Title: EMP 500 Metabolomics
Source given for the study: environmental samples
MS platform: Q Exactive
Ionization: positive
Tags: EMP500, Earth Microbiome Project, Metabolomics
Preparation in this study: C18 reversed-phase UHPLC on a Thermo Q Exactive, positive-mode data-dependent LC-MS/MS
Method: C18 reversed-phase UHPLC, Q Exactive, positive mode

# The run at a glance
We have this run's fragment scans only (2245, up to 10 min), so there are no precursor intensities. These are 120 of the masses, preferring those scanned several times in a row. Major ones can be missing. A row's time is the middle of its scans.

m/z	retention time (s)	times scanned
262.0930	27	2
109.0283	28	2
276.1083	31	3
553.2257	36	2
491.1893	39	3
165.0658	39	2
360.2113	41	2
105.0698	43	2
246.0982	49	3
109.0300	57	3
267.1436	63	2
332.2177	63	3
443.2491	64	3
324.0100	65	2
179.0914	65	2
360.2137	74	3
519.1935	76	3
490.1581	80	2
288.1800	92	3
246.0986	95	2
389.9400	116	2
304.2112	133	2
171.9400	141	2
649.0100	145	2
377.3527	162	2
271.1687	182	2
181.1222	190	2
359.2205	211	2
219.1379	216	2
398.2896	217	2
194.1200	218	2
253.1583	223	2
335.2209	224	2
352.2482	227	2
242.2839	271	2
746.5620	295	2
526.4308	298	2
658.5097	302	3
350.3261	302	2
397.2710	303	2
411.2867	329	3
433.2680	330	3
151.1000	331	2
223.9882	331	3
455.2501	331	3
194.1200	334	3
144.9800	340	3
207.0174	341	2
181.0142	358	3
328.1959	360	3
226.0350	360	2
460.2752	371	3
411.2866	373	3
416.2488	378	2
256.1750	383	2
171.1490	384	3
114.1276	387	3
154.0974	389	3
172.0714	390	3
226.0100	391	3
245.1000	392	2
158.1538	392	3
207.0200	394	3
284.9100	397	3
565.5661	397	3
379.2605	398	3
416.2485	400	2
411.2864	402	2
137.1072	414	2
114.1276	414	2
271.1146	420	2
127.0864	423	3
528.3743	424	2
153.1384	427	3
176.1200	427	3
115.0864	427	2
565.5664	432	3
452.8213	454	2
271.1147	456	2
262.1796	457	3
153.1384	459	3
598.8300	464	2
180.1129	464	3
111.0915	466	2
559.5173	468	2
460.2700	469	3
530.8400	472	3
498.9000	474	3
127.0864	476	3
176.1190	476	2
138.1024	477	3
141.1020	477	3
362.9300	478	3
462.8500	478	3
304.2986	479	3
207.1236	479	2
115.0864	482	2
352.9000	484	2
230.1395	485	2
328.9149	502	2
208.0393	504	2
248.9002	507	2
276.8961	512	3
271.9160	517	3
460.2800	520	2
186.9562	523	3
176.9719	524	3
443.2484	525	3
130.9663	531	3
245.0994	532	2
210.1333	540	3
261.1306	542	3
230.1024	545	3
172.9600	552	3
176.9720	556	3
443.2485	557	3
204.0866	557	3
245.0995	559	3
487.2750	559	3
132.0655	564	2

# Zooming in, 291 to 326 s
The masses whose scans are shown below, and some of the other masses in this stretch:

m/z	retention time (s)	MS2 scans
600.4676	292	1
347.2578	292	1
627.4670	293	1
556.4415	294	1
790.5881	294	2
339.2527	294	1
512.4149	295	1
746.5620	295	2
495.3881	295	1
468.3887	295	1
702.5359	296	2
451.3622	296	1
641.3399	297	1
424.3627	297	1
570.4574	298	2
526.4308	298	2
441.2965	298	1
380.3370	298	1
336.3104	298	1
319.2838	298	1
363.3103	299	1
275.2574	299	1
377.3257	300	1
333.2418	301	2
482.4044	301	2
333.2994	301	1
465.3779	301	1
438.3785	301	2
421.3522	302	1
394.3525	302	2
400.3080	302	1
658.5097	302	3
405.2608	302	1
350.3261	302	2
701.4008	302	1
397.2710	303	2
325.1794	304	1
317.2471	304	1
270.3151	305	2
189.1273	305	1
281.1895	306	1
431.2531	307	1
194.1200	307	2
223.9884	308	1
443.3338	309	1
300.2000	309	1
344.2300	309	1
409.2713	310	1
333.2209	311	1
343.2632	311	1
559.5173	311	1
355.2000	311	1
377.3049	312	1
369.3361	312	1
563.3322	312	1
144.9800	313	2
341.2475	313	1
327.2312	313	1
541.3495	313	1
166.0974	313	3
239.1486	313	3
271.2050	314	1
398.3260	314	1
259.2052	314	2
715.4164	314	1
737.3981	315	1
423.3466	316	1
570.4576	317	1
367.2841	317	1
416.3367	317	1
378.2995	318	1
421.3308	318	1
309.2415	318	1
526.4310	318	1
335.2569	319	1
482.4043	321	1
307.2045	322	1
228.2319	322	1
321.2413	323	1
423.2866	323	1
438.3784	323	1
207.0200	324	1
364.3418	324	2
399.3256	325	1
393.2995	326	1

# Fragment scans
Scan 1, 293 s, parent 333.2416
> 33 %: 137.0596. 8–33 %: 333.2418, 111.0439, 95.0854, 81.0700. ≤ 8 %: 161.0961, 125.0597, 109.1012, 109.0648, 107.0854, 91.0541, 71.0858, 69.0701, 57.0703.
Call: The ion is C21H33O3+.
Peaks:
  333.2418 = C21H33O3+ (precursor)
  161.0961 = C11H13O+
  137.0596 = C8H9O2+
  125.0597 = C7H9O2+
  111.0439 = C6H7O2+
  109.1012 = C8H13+
  109.0648 = C7H9O+
  107.0854 = C8H11+
  95.0854 = C7H11+
  91.0541 = C7H7+
  81.0700 = C6H9+
  71.0858 = C5H11+
  69.0701 = C5H9+
  57.0703 = C4H9+

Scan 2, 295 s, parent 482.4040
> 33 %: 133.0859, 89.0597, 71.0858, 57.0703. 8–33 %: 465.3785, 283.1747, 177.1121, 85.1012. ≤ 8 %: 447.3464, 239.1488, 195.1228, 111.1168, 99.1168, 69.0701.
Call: Likely formula C25H52O7 ([M+NH4]+, ion C25H56NO7+). Class: Organooxygen compounds.
Peaks:
  465.3785 = C25H53O7+ loss of NH3
  283.1747 = C12H27O7+
  99.1168 = C7H15+
  85.1012 = C6H13+
  71.0858 = C5H11+
  57.0703 = C4H9+

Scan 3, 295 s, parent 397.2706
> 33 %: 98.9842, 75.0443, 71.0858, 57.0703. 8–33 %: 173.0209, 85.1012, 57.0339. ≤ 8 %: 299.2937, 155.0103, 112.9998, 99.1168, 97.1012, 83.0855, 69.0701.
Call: Tentatively the lipid LPA O-16:0 (C19H41O6P, [M+H]+).
Peaks:
  299.2937 = C19H39O2+ loss of H3PO4
  173.0209 = C3H10O6P+
  155.0103 = C3H8O5P+
  112.9998 = CH6O4P+
  98.9842 = H4O4P+
  97.1012 = C7H13+
  85.1012 = C6H13+
  83.0855 = C6H11+
  75.0443 = C3H7O2+
  71.0858 = C5H11+
  57.0703 = C4H9+
  57.0339 = C3H5O+

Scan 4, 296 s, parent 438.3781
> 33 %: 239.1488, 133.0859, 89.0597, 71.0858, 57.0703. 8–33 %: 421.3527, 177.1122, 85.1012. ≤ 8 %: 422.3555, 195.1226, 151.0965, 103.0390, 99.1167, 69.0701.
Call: Likely formula C23H48O6 ([M+NH4]+, ion C23H52NO6+). Class: Organooxygen compounds.
Peaks:
  421.3527 = C23H49O6+ loss of NH3
  239.1488 = C10H23O6+
  195.1226 = C8H19O5+
  151.0965 = C6H15O4+
  99.1167 = C7H15+
  85.1012 = C6H13+
  71.0858 = C5H11+
  57.0703 = C4H9+

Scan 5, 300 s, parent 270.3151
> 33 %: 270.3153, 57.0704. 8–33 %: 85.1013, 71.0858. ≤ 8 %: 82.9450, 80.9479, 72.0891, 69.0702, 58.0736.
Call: The ion is C18H40N+. Class: Organonitrogen compounds.
Peaks:
  270.3153 = C18H40N+ (precursor)
  85.1013 = C6H13+
  71.0858 = C5H11+
  57.0704 = C4H9+

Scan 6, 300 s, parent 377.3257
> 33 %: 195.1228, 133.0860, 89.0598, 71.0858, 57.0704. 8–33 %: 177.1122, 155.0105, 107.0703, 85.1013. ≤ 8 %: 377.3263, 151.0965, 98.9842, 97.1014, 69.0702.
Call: Tentatively 2-[2-[2-(2-tridecoxyethoxy)ethoxy]ethoxy]ethanol, CCCCCCCCCCCCCOCCOCCOCCOCCO or a related isomer (C21H44O5, [M+H]+). Class: Organooxygen compounds.
Peaks:
  377.3263 = C21H45O5+ (precursor)
  195.1228 = C8H19O5+
  151.0965 = C6H15O4+
  107.0703 = C4H11O3+
  85.1013 = C6H13+
  71.0858 = C5H11+
  69.0702 = C5H9+
  57.0704 = C4H9+

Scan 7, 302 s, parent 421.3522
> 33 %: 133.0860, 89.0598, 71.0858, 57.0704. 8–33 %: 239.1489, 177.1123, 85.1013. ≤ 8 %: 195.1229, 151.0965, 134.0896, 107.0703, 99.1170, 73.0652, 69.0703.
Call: Elutes with scan 4, and together they fit one molecule, C23H48O6, as [M+NH4]+ there and [M+H]+ here. So this ion is probably C23H49O6+.
Peaks:
  239.1489 = C10H23O6+
  195.1229 = C8H19O5+
  85.1013 = C6H13+
  71.0858 = C5H11+
  57.0704 = C4H9+
Possible structures for C23H48O6 [M+H]+ (probability):
  2-[2-[2-[2-(2-tridecoxyethoxy)ethoxy]ethoxy]ethoxy]ethanol, CCCCCCCCCCCCCOCCOCCOCCOCCOCCO, p=0.48
  not listed, p=0.52

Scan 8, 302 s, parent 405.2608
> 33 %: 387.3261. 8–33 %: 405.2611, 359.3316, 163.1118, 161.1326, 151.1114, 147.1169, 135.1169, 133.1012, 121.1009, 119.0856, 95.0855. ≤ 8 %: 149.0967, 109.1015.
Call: Best ion formula, uncertain: C22H38NaO5+. Another ion of the same compound would help confirm this. Some main peaks are unassigned, so the spectrum may be mixed.

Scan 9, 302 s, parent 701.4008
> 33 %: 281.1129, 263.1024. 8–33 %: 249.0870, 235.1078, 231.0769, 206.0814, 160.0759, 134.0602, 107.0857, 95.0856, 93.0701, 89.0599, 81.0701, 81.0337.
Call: Tentatively COC(=O)NCC=Cc1nc(CCC=CC(=O)OC2CC3CC(=O)OC(C=CCC(C)C)CC4CCC(C)C(CC(OC)CC(C2)O3)O4)co1 or a related isomer (C38H56N2O10, [M+H]+).
Peaks:
  281.1129 = C13H17N2O5+
  263.1024 = C13H15N2O4+
  249.0870 = C12H13N2O4+
  235.1078 = C12H15N2O3+
  231.0769 = C12H11N2O3+
  206.0814 = C11H12NO3+
  160.0759 = C10H10NO+
  134.0602 = C8H8NO+
  107.0857 = C8H11+
  95.0856 = C7H11+
  93.0701 = C7H9+
  81.0701 = C6H9+
  81.0337 = C5H5O+
Possible structures for C38H56N2O10 [M+H]+ (probability):
  COC(=O)NCC=Cc1nc(CCC=CC(=O)OC2CC3CC(=O)OC(C=CCC(C)C)CC4CCC(C)C(CC(OC)CC(C2)O3)O4)co1, p=0.18
  COC(=O)NCC=Cc1nc(CCC=CC(=O)OC2CC3CC(=O)OCC(C=CCC(C)C)CC4CCCC(CC(OC)CC(C2)O3)O4)co1, p=0.06
  CCC(C)C=CC1CC2CCC(C)C(CC(OC)CC3CC(OC(=O)C=CCCc4coc(C=CCNC(=O)OC)n4)CC(CC(=O)O1)O3)O2, p=0.05
  not listed, p=0.71

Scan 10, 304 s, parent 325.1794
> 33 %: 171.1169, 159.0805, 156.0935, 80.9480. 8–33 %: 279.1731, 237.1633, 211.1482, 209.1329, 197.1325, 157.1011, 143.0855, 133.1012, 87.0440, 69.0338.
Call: The ion is C21H25O3+.
Peaks:
  279.1731 = C20H23O+ loss of CH2O2
  237.1633 = C18H21+ loss of C3H4O3
  211.1482 = C16H19+
  209.1329 = C16H17+
  197.1325 = C15H17+
  171.1169 = C13H15+
  159.0805 = C11H11O+
  157.1011 = C12H13+
  156.0935 = C12H12+•
  143.0855 = C11H11+
  133.1012 = C10H13+
  87.0440 = C4H7O2+
  69.0338 = C4H5O+

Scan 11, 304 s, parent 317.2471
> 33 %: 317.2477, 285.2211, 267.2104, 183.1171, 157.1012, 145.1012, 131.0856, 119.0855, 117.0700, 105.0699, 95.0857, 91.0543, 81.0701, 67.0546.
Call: The ion is C21H33O2+.
Peaks:
  317.2477 = C21H33O2+ (precursor)
  285.2211 = C20H29O+ loss of CH4O
  267.2104 = C20H27+
  157.1012 = C12H13+
  145.1012 = C11H13+
  131.0856 = C10H11+
  119.0855 = C9H11+
  117.0700 = C9H9+
  105.0699 = C8H9+
  95.0857 = C7H11+
  91.0543 = C7H7+
  81.0701 = C6H9+
  67.0546 = C5H7+

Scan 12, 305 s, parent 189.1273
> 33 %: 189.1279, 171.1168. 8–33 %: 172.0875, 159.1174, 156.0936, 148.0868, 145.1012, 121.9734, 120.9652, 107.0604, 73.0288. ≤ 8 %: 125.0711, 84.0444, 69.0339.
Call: The ion is C13H17O+.
Peaks:
  189.1279 = C13H17O+ (precursor)
  171.1168 = C13H15+ loss of H2O
  159.1174 = C12H15+ loss of CH2O
  156.0936 = C12H12+•
  145.1012 = C11H13+ loss of C2H4O
  69.0339 = C4H5O+

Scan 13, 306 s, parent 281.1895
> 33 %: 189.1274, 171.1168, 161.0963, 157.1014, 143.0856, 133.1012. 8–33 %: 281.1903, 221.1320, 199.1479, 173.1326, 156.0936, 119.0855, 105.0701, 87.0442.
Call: The ion is C20H25O+.
Peaks:
  281.1903 = C20H25O+ (precursor)
  221.1320 = C17H17+ loss of C3H8O
  199.1479 = C15H19+ loss of C5H6O
  189.1274 = C13H17O+ loss of C7H8
  173.1326 = C13H17+
  171.1168 = C13H15+
  161.0963 = C11H13O+
  157.1014 = C12H13+
  156.0936 = C12H12+•
  143.0856 = C11H11+
  133.1012 = C10H13+
  119.0855 = C9H11+
  105.0701 = C8H9+

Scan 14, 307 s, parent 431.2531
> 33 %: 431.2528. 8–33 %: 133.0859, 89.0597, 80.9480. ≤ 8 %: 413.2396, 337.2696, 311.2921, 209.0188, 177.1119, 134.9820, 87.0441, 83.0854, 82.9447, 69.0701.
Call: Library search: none. Formula: undetermined. Small ions: 89.0597 C4H9O2+, 87.0441 C4H7O2+, 83.0854 C6H11+, 69.0701 C5H9+.

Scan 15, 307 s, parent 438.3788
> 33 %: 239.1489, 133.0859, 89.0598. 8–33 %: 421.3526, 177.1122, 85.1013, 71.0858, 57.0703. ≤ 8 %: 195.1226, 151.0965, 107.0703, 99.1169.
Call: Likely formula C23H48O6 ([M+NH4]+, ion C23H52NO6+). Class: Organooxygen compounds.
Peaks:
  421.3526 = C23H49O6+ loss of NH3
  239.1489 = C10H23O6+
  195.1226 = C8H19O5+
  151.0965 = C6H15O4+
  85.1013 = C6H13+
  71.0858 = C5H11+
  57.0703 = C4H9+

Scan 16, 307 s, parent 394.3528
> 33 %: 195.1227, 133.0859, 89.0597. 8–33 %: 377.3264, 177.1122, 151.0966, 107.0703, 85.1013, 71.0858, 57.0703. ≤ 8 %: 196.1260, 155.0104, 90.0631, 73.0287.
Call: Elutes with scan 6, and together they fit one molecule, C21H44O5, as [M+H]+ there and [M+NH4]+ here. So this ion is probably C21H48NO5+.
Peaks:
  377.3264 = C21H45O5+ loss of NH3
  195.1227 = C8H19O5+
  151.0966 = C6H15O4+
  107.0703 = C4H11O3+
  85.1013 = C6H13+
  71.0858 = C5H11+
  57.0703 = C4H9+

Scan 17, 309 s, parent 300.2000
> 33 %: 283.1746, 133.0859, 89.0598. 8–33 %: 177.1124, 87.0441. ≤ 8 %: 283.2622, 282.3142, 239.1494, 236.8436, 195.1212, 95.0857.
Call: [M+NH4]+ of C12H26O7: Hexaethylene glycol, OCCOCCOCCOCCOCCOCCO. Class: Organooxygen compounds.
Peaks:
  283.1746 = C12H27O7+ loss of NH3
  133.0859 = C6H13O3+
  89.0598 = C4H9O2+
  87.0441 = C4H7O2+
Possible structures for C12H26O7 [M+NH4]+ (probability):
  Hexaethylene glycol, OCCOCCOCCOCCOCCOCCO, p=0.94
  not listed, p=0.06

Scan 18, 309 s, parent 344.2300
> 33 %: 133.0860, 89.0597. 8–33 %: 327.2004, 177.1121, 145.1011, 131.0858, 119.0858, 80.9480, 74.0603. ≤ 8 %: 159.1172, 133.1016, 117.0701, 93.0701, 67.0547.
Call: The ion is C14H34NO8+. Class: Organooxygen compounds.
Peaks:
  327.2004 = C14H31O8+ loss of NH3
  177.1121 = C8H17O4+
  159.1172 = C12H15+
  145.1011 = C11H13+
  133.1016 = C10H13+
  133.0860 = C6H13O3+
  131.0858 = C10H11+
  119.0858 = C9H11+
  117.0701 = C9H9+
  93.0701 = C7H9+
  89.0597 = C4H9O2+
  67.0547 = C5H7+

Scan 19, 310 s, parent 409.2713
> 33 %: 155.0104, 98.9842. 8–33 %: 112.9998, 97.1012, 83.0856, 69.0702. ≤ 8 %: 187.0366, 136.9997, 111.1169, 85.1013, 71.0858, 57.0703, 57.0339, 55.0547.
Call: Likely formula C20H41O6P ([M+H]+, ion C20H42O6P+).
Peaks:
  187.0366 = C4H12O6P+
  155.0104 = C3H8O5P+
  112.9998 = CH6O4P+
  111.1169 = C8H15+
  98.9842 = H4O4P+
  97.1012 = C7H13+
  83.0856 = C6H11+
  69.0702 = C5H9+
  57.0703 = C4H9+
  55.0547 = C4H7+

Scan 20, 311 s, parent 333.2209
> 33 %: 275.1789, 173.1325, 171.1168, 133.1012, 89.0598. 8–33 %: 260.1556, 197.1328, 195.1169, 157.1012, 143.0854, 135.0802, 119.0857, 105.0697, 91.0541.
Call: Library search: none. Ranked ion formulas (unconfirmed): C24H29O+, score 0.87. If C24H29O+: peaks explained: 275.1789 C21H23+, 197.1328 C15H17+, 195.1169 C15H15+, 173.1325 C13H17+, 171.1168 C13H15+, 157.1012 C12H13+, 143.0854 C11H11+, 135.0802 C9H11O+, 133.1012 C10H13+, 119.0857 C9H11+, 105.0697 C8H9+, 91.0541 C7H7+.

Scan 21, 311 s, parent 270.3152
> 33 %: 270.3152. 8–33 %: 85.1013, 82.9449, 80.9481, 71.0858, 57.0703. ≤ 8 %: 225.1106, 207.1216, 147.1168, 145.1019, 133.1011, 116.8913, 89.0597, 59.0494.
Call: The ion is C18H40N+. Class: Organonitrogen compounds.
Peaks:
  270.3152 = C18H40N+ (precursor)
  85.1013 = C6H13+
  71.0858 = C5H11+
  57.0703 = C4H9+

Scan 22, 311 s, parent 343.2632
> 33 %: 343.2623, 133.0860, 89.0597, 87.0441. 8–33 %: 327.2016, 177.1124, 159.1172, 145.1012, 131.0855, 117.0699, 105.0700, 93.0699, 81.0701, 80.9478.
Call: Best ion formula, uncertain: C23H35O2+.
Peaks:
  343.2623 = C23H35O2+ (precursor)
  159.1172 = C12H15+
  145.1012 = C11H13+
  131.0855 = C10H11+
  117.0699 = C9H9+
  105.0700 = C8H9+
  93.0699 = C7H9+
  87.0441 = C4H7O2+
  81.0701 = C6H9+

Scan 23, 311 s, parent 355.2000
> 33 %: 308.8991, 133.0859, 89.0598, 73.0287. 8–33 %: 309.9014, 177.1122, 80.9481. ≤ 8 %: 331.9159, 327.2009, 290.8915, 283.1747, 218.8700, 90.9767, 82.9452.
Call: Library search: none. Formula: undetermined. Small ions: 89.0598 C4H9O2+, 73.0287 C3H5O2+.

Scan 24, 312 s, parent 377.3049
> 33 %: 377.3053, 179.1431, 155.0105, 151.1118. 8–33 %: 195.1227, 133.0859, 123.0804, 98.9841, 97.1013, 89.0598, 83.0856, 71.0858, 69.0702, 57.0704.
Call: The ion is C24H41O3+.
Peaks:
  377.3053 = C24H41O3+ (precursor)
  179.1431 = C12H19O+
  151.1118 = C10H15O+
  123.0804 = C8H11O+
  97.1013 = C7H13+
  83.0856 = C6H11+
  71.0858 = C5H11+
  69.0702 = C5H9+
  57.0704 = C4H9+

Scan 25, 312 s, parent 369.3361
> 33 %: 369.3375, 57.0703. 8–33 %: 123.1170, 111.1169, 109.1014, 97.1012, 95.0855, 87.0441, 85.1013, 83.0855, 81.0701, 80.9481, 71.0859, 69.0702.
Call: Likely the lipid MG 20:0 (C23H46O4, [M+H-H2O]+).
Peaks:
  369.3375 = C23H45O3+ (precursor)
  123.1170 = C9H15+
  111.1169 = C8H15+
  109.1014 = C8H13+
  97.1012 = C7H13+
  95.0855 = C7H11+
  87.0441 = C4H7O2+
  85.1013 = C6H13+
  83.0855 = C6H11+
  81.0701 = C6H9+
  71.0859 = C5H11+
  69.0702 = C5H9+
  57.0703 = C4H9+

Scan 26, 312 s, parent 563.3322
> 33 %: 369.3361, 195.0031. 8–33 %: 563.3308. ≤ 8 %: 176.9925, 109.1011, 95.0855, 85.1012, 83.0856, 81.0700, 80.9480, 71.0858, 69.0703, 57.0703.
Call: Tentatively the lipid LPG 20:0 (C26H53O9P, [M+Na]+).
Peaks:
  563.3308 = C26H53NaO9P+ (precursor)
  369.3361 = C23H45O3+
  195.0031 = C3H9NaO6P+
  95.0855 = C7H11+
  81.0700 = C6H9+
  71.0858 = C5H11+
  69.0703 = C5H9+
  57.0703 = C4H9+

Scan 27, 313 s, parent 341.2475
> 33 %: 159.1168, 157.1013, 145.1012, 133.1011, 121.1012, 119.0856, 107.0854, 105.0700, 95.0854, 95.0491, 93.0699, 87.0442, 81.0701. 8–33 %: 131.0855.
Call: The ion is C23H33O2+.
Peaks:
  159.1168 = C12H15+
  157.1013 = C12H13+
  145.1012 = C11H13+
  133.1011 = C10H13+
  131.0855 = C10H11+
  121.1012 = C9H13+
  119.0856 = C9H11+
  107.0854 = C8H11+
  105.0700 = C8H9+
  95.0854 = C7H11+
  95.0491 = C6H7O+
  93.0699 = C7H9+
  87.0442 = C4H7O2+
  81.0701 = C6H9+

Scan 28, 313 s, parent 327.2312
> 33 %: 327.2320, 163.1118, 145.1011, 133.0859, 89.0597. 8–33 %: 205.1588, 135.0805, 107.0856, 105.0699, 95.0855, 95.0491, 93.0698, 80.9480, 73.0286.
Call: The ion is C22H31O2+.
Peaks:
  327.2320 = C22H31O2+ (precursor)
  205.1588 = C14H21O+
  163.1118 = C11H15O+
  145.1011 = C11H13+
  135.0805 = C9H11O+
  107.0856 = C8H11+
  105.0699 = C8H9+
  95.0855 = C7H11+
  95.0491 = C6H7O+
  93.0698 = C7H9+
  73.0286 = C3H5O2+
Possible structures for C22H30O2 [M+H]+ (probability):
  CC1(C)C2CC=C(C(=O)CCC(=O)C3=CCC4CC3C4(C)C)C1C2, p=0.05
  CC(C=CC=C(C)C=CC12OC1(C)CCCC2(C)C)=CC=CC=O, p=0.03
  CC(C=CC=C(C)C1C=C2C(C)(C)CCCC2(C)O1)=CC=CC=O, p=0.03
  not listed, p=0.89

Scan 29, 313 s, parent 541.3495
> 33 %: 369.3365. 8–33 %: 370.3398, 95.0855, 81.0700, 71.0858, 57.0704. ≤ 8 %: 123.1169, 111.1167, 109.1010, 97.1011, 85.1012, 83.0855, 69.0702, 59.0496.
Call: Elutes with scan 26, and the two masses fit one molecule, C26H53O9P, as [M+Na]+ there and [M+H]+ here. Likely the lipid LPG 20:0 (C26H53O9P, [M+H]+).
Peaks:
  369.3365 = C23H45O3+
  123.1169 = C9H15+
  111.1167 = C8H15+
  109.1010 = C8H13+
  97.1011 = C7H13+
  95.0855 = C7H11+
  85.1012 = C6H13+
  83.0855 = C6H11+
  81.0700 = C6H9+
  71.0858 = C5H11+
  69.0702 = C5H9+
  59.0496 = C3H7O+
  57.0704 = C4H9+

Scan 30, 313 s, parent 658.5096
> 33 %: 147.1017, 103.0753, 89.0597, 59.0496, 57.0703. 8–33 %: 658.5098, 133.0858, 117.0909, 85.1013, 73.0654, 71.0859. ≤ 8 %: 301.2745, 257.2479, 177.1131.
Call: Likely formula C33H68O11 ([M+NH4]+, ion C33H72NO11+). Class: Organooxygen compounds.
Peaks:
  658.5098 = C33H72NO11+ (precursor)
  301.2745 = C18H37O3+
  257.2479 = C16H33O2+
  177.1131 = C8H17O4+
  147.1017 = C7H15O3+
  133.0858 = C6H13O3+
  117.0909 = C6H13O2+
  103.0753 = C5H11O2+
  89.0597 = C4H9O2+
  85.1013 = C6H13+
  73.0654 = C4H9O+
  71.0859 = C5H11+
  59.0496 = C3H7O+
  57.0703 = C4H9+
Possible structures for C33H68O11 [M+NH4]+ (probability):
  CCCCCCCCCCCCOCCOCCOCCOCCOCCOCCOCCOCCOCCOCCOC, p=0.50
  CCCCCCCCCCCCOCCOCCCOCCOCCOCCOCCOCCOCCOCCOCCO, p=0.07
  CCCCCCCCCCCCOCCOCCOCCOCCOCCOCCOCCOCCOCCOCCCO, p=0.03
  not listed, p=0.40

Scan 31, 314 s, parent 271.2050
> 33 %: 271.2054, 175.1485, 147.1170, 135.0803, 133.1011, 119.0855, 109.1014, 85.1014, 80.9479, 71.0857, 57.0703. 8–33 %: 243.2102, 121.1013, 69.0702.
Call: Best ion formula, uncertain: C19H27O+.
Peaks:
  271.2054 = C19H27O+ (precursor)
  243.2102 = C18H27+ loss of CO
  175.1485 = C13H19+ loss of C6H8O
  147.1170 = C11H15+
  135.0803 = C9H11O+
  133.1011 = C10H13+
  121.1013 = C9H13+
  119.0855 = C9H11+
  109.1014 = C8H13+
  85.1014 = C6H13+
  71.0857 = C5H11+
  69.0702 = C5H9+
  57.0703 = C4H9+
Possible structures for C19H26O [M+H]+ (probability):
  CC12CCc3occc3C1CCC13CCC(CCC12)C3, p=0.08
  CC(C=CC=C(C)C=CC1=C(C)CCCC1C)=CC=O, p=0.03
  CC1CCC2(C)C=CCCC2C1(C)C=Cc1ccoc1, p=0.03
  not listed, p=0.86

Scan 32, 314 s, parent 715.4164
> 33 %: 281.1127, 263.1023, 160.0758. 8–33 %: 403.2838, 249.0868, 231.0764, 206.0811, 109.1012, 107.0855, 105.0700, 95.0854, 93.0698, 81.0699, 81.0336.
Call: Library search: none. Ranked ion formulas (unconfirmed): C39H59N2O10+, score 0.08. Small ions: 109.1012 C8H13+, 107.0855 C8H11+, 105.0700 C8H9+, 95.0854 C7H11+, 93.0698 C7H9+, 81.0699 C6H9+, 81.0336 C5H5O+.

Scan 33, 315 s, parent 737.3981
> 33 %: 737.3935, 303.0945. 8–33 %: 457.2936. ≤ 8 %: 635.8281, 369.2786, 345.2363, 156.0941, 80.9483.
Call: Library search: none. Ranked ion formulas (unconfirmed): C39H58N2NaO10+, score 0.09.

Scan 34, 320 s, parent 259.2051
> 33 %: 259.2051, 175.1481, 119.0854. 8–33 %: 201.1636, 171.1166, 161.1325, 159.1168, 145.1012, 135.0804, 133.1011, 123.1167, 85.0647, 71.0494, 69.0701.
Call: The ion is C18H27O+. Class: Prenol lipids.
Peaks:
  259.2051 = C18H27O+ (precursor)
  201.1636 = C15H21+ loss of C3H6O
  175.1481 = C13H19+ loss of C5H8O
  171.1166 = C13H15+ loss of C5H12O
  161.1325 = C12H17+ loss of C6H10O
  159.1168 = C12H15+
  145.1012 = C11H13+
  135.0804 = C9H11O+
  133.1011 = C10H13+
  123.1167 = C9H15+
  119.0854 = C9H11+
  85.0647 = C5H9O+
  71.0494 = C4H7O+
  69.0701 = C5H9+

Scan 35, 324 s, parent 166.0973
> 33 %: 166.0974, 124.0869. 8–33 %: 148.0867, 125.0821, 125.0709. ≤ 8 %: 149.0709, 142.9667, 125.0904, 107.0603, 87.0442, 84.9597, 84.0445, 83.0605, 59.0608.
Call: The ion is C8H12N3O+.
Peaks:
  166.0974 = C8H12N3O+ (precursor)
  148.0867 = C8H10N3+ loss of H2O
  125.0709 = C6H9N2O+ loss of C2H3N
  124.0869 = C6H10N3+ loss of C2H2O
  107.0603 = C6H7N2+ loss of C2H5NO
  84.0445 = C4H6NO+ loss of C4H6N2
  83.0605 = C4H7N2+ loss of C4H5NO

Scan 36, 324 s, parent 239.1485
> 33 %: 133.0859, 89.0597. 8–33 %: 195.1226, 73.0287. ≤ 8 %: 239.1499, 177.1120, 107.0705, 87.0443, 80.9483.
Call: The ion is C10H23O6+. Class: Organooxygen compounds.
Peaks:
  239.1499 = C10H23O6+ (precursor)
  195.1226 = C8H19O5+ loss of C2H4O
  133.0859 = C6H13O3+
  89.0597 = C4H9O2+
  87.0443 = C4H7O2+
  73.0287 = C3H5O2+

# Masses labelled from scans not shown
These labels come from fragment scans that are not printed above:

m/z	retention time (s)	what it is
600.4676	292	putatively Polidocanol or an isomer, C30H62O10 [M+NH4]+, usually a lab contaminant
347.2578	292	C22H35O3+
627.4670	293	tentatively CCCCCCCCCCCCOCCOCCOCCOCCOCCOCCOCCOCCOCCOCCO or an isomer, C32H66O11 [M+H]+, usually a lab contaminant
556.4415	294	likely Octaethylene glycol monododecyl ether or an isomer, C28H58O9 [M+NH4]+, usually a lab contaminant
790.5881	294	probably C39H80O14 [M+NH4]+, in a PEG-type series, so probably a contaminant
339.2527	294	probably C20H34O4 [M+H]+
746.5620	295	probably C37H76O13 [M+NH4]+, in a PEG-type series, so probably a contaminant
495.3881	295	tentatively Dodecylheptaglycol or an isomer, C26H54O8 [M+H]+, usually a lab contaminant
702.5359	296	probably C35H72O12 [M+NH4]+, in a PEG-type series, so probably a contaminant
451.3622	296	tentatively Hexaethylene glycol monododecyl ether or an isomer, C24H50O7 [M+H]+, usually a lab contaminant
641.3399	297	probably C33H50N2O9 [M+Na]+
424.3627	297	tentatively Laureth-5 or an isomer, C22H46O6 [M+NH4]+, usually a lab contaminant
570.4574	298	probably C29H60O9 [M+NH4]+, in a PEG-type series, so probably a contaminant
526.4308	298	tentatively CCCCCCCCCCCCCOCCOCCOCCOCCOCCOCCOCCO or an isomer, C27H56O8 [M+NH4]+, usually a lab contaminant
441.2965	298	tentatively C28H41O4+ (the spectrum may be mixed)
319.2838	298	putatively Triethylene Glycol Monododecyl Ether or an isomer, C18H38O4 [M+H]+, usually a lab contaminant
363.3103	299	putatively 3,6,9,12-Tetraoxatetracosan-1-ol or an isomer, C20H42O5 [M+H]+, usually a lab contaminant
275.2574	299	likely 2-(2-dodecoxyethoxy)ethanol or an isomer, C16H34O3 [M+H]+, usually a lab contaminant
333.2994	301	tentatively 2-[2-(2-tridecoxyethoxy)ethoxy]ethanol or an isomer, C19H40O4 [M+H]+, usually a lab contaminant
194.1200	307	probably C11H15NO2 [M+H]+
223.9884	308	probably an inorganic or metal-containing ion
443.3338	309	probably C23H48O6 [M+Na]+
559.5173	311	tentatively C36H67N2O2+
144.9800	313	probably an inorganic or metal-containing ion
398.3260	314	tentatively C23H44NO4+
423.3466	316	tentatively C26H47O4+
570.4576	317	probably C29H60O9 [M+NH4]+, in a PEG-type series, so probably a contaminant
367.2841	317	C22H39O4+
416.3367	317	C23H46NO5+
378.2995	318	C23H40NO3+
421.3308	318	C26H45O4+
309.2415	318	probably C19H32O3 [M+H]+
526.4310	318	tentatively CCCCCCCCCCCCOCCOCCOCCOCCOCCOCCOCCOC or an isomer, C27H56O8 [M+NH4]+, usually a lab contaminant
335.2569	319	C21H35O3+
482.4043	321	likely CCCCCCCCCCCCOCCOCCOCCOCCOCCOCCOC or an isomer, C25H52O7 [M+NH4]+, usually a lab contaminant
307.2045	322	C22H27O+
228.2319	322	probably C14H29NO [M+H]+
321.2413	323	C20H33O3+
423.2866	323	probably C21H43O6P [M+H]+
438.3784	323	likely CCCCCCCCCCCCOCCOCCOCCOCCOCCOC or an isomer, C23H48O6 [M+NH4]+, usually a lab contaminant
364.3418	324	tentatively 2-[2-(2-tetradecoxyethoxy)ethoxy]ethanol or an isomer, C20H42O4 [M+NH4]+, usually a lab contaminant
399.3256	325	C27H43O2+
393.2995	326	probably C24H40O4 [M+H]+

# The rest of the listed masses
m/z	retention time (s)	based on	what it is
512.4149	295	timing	probably [M+NH4]+ of the molecule that gives 495.3881 (tentatively Dodecylheptaglycol or an isomer), usually a lab contaminant
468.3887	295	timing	probably [M+NH4]+ of the molecule that gives 451.3622 (tentatively Hexaethylene glycol monododecyl ether or an isomer), usually a lab contaminant
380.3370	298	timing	probably [M+NH4]+ of the molecule that gives 363.3103 (putatively 3,6,9,12-Tetraoxatetracosan-1-ol or an isomer), usually a lab contaminant
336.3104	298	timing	probably [M+NH4]+ of the molecule that gives 319.2838 (putatively Triethylene Glycol Monododecyl Ether or an isomer), usually a lab contaminant
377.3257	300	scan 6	tentatively 2-[2-[2-(2-tridecoxyethoxy)ethoxy]ethoxy]ethanol or an isomer, C21H44O5 [M+H]+, usually a lab contaminant
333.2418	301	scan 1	C21H33O3+
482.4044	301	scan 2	probably C25H52O7 [M+NH4]+, in a PEG-type series, so probably a contaminant
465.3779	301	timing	probably [M+H]+ of the molecule that gives 482.4044 (C25H52O7), in a PEG-type series, so probably a contaminant
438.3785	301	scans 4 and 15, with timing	probably [M+NH4]+ of the molecule that gives 421.3522 (C23H48O6)
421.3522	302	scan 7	probably C23H48O6 [M+H]+
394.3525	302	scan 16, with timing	probably [M+NH4]+ of the molecule that gives 377.3257 (C21H44O5), usually a lab contaminant
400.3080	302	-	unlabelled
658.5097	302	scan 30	probably C33H68O11 [M+NH4]+, in a PEG-type series, so probably a contaminant
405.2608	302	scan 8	tentatively C22H38NaO5+ (the spectrum may be mixed)
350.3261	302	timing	probably [M+NH4]+ of the molecule that gives 333.2994 (tentatively 2-[2-(2-tridecoxyethoxy)ethoxy]ethanol or an isomer), usually a lab contaminant
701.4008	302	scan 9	tentatively COC(=O)NCC=Cc1nc(CCC=CC(=O)OC2CC3CC(=O)OC(C=CCC(C)C)CC4CCC(C)C(CC(OC)CC(C2)O3)O4)co1 or an isomer, C38H56N2O10 [M+H]+
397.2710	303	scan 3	tentatively LPA O-16:0, C19H41O6P [M+H]+
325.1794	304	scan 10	C21H25O3+
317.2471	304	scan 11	C21H33O2+
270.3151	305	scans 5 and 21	C18H40N+
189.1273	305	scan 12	C13H17O+
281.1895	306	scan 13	C20H25O+
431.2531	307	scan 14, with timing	probably [M+Na]+ of the molecule that gives 409.2713 (C20H41O6P)
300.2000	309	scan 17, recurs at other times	Hexaethylene glycol, C12H26O7 [M+NH4]+, usually a lab contaminant (perhaps background, or a peak's tail)
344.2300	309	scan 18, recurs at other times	C14H34NO8+ (perhaps background, or a peak's tail)
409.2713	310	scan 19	probably C20H41O6P [M+H]+
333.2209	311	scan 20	unlabelled
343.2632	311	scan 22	tentatively C23H35O2+
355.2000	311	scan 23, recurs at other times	unlabelled (perhaps background, or a peak's tail)
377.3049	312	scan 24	C24H41O3+
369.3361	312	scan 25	likely MG 20:0, C23H46O4 [M+H-H2O]+
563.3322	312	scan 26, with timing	probably [M+Na]+ of the molecule that gives 541.3495 (likely LPG 20:0)
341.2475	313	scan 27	C23H33O2+
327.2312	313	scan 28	C22H31O2+
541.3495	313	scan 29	likely LPG 20:0, C26H53O9P [M+H]+
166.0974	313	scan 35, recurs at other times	C8H12N3O+ (perhaps background, or a peak's tail)
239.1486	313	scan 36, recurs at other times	C10H23O6+ (perhaps background, or a peak's tail)
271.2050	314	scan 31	tentatively C19H27O+
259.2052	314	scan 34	C18H27O+
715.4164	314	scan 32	unlabelled
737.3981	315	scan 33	unlabelled
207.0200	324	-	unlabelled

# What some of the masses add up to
- At 295 s, 2 masses probably come from one molecule, tentatively Dodecylheptaglycol or an isomer (C26H54O8), usually a lab contaminant: 495.3881 [M+H]+ and 512.4149 [M+NH4]+.
- At 296 s, 2 masses probably come from one molecule, tentatively Hexaethylene glycol monododecyl ether or an isomer (C24H50O7), usually a lab contaminant: 451.3622 [M+H]+ and 468.3887 [M+NH4]+.
- At 298 s, 2 masses probably come from one molecule, putatively Triethylene Glycol Monododecyl Ether or an isomer (C18H38O4), usually a lab contaminant: 319.2838 [M+H]+ and 336.3104 [M+NH4]+.
- At 299 s, 2 masses probably come from one molecule, putatively 3,6,9,12-Tetraoxatetracosan-1-ol or an isomer (C20H42O5), usually a lab contaminant: 363.3103 [M+H]+ and 380.3370 [M+NH4]+.
- At 300 s, 2 masses probably come from one molecule, tentatively 2-[2-[2-(2-tridecoxyethoxy)ethoxy]ethoxy]ethanol or an isomer (C21H44O5), usually a lab contaminant: 377.3257 [M+H]+ and 394.3525 [M+NH4]+.
- At 301 s, 2 masses probably come from one molecule, C25H52O7, in a PEG-type series, so probably a contaminant: 482.4044 [M+NH4]+ and 465.3779 [M+H]+.
- At 301 s, 2 masses probably come from one molecule, tentatively 2-[2-(2-tridecoxyethoxy)ethoxy]ethanol or an isomer (C19H40O4), usually a lab contaminant: 333.2994 [M+H]+ and 350.3261 [M+NH4]+.
- At 302 s, 2 masses probably come from one molecule, C23H48O6: 421.3522 [M+H]+ and 438.3785 [M+NH4]+.
- At 310 s, 2 masses probably come from one molecule, C20H41O6P: 409.2713 [M+H]+ and 431.2531 [M+Na]+.
- At 313 s, 2 masses probably come from one molecule, likely LPG 20:0 (C26H53O9P): 541.3495 [M+H]+ and 563.3322 [M+Na]+.